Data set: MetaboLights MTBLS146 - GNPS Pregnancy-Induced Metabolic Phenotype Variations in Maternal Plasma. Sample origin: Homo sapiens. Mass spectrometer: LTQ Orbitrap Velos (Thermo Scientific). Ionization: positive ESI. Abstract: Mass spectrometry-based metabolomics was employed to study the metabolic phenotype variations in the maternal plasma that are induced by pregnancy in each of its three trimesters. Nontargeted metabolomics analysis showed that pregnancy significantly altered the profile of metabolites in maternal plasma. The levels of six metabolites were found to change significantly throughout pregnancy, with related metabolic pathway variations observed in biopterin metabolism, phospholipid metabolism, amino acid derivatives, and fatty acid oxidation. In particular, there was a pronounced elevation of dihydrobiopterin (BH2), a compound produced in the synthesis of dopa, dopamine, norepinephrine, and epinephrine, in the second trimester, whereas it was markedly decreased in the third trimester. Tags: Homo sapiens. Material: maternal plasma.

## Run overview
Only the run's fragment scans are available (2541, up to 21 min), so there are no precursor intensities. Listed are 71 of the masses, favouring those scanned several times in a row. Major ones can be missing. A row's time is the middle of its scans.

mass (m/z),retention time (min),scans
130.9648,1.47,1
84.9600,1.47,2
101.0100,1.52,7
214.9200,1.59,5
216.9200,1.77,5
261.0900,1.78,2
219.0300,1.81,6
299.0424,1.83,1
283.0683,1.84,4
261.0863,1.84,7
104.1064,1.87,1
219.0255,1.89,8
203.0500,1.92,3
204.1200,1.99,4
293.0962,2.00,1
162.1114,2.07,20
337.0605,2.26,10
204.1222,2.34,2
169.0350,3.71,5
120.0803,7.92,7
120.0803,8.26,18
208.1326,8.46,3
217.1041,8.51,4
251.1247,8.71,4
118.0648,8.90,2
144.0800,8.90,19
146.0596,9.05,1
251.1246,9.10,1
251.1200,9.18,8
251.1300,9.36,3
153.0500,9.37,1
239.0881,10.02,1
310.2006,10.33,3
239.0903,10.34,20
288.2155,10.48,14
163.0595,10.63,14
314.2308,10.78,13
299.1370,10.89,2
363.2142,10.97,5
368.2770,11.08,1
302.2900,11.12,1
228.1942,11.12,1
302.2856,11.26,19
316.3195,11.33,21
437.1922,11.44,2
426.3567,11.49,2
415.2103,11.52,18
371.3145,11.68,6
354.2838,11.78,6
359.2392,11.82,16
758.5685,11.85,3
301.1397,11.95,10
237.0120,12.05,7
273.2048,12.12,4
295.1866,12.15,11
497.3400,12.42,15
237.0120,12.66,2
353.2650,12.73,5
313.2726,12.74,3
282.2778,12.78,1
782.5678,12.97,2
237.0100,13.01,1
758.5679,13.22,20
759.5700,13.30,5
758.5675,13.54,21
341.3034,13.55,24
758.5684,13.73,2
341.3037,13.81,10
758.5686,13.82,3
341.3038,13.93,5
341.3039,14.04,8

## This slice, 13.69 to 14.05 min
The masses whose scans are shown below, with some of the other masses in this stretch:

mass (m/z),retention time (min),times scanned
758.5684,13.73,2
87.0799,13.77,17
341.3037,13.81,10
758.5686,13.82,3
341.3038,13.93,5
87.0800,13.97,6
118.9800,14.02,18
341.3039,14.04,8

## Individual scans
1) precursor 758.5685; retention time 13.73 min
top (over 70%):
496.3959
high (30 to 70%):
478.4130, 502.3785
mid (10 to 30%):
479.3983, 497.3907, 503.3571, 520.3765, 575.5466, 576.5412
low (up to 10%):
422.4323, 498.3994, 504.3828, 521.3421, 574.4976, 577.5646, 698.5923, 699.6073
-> Best ion formula, uncertain: C42H81NO8P+. A better scan would help confirm this. Estimated probability 0.76.
Annotated peaks:
520.3765 C27H55NO6P+

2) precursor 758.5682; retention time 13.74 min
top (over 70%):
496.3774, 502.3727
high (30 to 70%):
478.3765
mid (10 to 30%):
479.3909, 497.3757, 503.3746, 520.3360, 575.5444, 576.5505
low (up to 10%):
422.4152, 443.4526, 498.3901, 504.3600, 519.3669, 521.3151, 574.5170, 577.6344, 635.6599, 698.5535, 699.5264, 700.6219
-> A weak lead: PC 34:2, C42H80NO8P, [M+H]+. A better scan would help confirm this. Estimated probability 0.58.
Annotated peaks:
496.3774 C25H55NO6P+
497.3757 C29H54O4P+
498.3901 C25H57NO6P+
520.3360 C26H51NO7P+
575.5444 C38H71O3+

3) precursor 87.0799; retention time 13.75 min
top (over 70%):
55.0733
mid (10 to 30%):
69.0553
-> Ion formula C5H11O+; adduct and structure open. A better scan would help confirm this. Some main peaks are unassigned, so the spectrum may be mixed.

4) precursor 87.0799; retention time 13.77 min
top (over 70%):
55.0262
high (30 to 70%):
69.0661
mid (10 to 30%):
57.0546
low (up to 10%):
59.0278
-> Ion formula C5H11O+; adduct and structure open. A better scan would help confirm this. Some main peaks are unassigned, so the spectrum may be mixed.

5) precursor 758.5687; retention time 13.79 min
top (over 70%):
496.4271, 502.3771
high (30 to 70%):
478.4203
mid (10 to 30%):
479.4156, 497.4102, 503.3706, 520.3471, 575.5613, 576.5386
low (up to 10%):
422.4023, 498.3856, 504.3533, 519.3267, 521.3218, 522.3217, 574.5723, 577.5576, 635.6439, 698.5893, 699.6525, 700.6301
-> A weak lead: PC 34:2, C42H80NO8P, [M+H]+. A better scan would help confirm this. Estimated probability 0.58.
Annotated peaks:
497.4102 C30H58O3P+
521.3218 C26H50O8P+

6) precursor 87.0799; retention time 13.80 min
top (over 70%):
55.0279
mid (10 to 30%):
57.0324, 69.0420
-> Best ion formula, uncertain: C5H11O+. A better scan would help confirm this. Some main peaks are unassigned, so the spectrum may be mixed.

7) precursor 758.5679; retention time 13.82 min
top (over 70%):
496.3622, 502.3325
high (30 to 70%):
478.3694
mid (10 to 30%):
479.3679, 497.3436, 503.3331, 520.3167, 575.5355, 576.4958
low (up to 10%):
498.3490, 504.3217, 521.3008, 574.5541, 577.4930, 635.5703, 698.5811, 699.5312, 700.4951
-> Best ion formula, uncertain: C42H81NO8P+. A better scan would help confirm this. Estimated probability 0.54.
Annotated peaks:
479.3679 C29H52O3P+
574.5541 C38H72NO2+

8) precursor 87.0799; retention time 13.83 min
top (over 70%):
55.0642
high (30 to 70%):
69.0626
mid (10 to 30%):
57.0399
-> Best ion formula, uncertain: C5H11O+. A better scan would help confirm this. Some main peaks are unassigned, so the spectrum may be mixed.

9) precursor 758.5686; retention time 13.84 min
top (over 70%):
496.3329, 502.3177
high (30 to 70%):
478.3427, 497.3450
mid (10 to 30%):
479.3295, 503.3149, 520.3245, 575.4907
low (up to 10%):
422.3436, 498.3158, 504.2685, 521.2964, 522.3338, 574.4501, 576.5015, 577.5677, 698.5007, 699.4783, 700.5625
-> Ion formula C42H81NO8P+; adduct and structure open. Estimated probability 0.91. Likely class: Glycerophospholipids.
Annotated peaks:
498.3158 C23H49NO8P+
503.3149 C26H48O7P+
504.2685 C24H43NO8P+
576.5015 C36H66NO4+

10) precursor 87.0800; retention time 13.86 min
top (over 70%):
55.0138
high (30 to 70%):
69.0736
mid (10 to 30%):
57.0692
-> Ion C5H11O+, likely [M+H]+ of C5H10O; structure open. Some main peaks are unassigned, so the spectrum may be mixed.

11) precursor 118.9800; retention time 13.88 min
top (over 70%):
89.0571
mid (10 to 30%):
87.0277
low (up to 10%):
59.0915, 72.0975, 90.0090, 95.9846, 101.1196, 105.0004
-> Reads as inorganic or metal-containing ion. A better scan would help confirm this. Estimated probability 0.78.

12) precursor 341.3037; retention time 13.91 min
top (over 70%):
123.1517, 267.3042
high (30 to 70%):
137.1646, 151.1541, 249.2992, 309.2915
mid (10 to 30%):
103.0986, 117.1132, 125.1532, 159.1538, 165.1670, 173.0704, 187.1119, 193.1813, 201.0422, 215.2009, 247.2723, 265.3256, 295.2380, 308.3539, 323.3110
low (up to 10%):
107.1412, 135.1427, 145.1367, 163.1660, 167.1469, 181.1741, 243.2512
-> Best ion formula, uncertain: C21H41O3+. A better scan would help confirm this. Some main peaks are unassigned, so the spectrum may be mixed.

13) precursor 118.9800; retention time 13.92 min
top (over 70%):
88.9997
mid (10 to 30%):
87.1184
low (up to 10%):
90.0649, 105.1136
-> Reads as inorganic or metal-containing ion. A better scan would help confirm this. Estimated probability 0.78.

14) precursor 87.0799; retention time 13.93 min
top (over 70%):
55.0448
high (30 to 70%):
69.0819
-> Best ion formula, uncertain: C5H11O+. Some main peaks are unassigned, so the spectrum may be mixed.

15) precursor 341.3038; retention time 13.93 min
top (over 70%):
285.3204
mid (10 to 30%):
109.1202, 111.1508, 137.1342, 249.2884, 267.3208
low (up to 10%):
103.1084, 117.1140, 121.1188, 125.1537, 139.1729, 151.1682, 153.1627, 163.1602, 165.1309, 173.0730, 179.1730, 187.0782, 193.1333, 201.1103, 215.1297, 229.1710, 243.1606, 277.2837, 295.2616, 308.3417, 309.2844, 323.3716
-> Best ion formula, uncertain: C21H41O3+. A better scan would help confirm this. Some main peaks are unassigned, so the spectrum may be mixed.

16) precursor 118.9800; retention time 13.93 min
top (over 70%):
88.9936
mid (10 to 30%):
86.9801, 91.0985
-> Reads as inorganic or metal-containing ion. A better scan would help confirm this. Estimated probability 0.78.

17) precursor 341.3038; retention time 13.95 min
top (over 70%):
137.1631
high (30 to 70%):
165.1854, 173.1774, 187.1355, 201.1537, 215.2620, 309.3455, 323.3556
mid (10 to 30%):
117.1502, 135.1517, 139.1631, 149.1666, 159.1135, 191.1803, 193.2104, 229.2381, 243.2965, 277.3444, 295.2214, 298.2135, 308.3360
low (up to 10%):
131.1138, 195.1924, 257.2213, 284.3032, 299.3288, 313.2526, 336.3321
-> Best ion formula, uncertain: C21H41O3+. A better scan would help confirm this. Some main peaks are unassigned, so the spectrum may be mixed.

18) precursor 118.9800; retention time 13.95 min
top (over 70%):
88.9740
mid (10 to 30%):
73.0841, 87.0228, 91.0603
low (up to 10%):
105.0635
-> Reads as inorganic or metal-containing ion. A better scan would help confirm this. Estimated probability 0.78.

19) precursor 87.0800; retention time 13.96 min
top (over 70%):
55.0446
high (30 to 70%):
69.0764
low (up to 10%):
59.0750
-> Ion formula C5H11O+; adduct and structure open. A better scan would help confirm this. Some main peaks are unassigned, so the spectrum may be mixed.

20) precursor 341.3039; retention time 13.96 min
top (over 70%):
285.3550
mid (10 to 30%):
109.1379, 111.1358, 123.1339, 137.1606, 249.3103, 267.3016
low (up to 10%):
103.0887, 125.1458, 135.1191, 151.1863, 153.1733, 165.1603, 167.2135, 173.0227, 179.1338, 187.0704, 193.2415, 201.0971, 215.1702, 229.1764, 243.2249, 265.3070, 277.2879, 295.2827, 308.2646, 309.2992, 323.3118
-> Best ion formula, uncertain: C21H41O3+. A better scan would help confirm this. Some main peaks are unassigned, so the spectrum may be mixed.

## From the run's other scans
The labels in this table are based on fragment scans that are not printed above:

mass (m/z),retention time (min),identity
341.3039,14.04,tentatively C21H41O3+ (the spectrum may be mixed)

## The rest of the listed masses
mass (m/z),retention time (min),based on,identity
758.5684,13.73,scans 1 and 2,"tentatively PC 34:2, C42H80NO8P [M+H]+"
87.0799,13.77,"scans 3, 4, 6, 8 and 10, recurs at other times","probably C5H10O [M+H]+ (the spectrum may be mixed) (perhaps background, or a peak's tail)"
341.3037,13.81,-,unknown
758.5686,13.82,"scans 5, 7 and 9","tentatively PC 34:2, C42H80NO8P [M+H]+"
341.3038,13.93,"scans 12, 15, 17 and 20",tentatively C21H41O3+ (the spectrum may be mixed)
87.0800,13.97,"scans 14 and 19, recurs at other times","tentatively C5H11O+ (the spectrum may be mixed) (perhaps background, or a peak's tail)"
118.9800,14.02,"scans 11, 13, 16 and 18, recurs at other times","probably an inorganic or metal-containing ion (perhaps background, or a peak's tail)"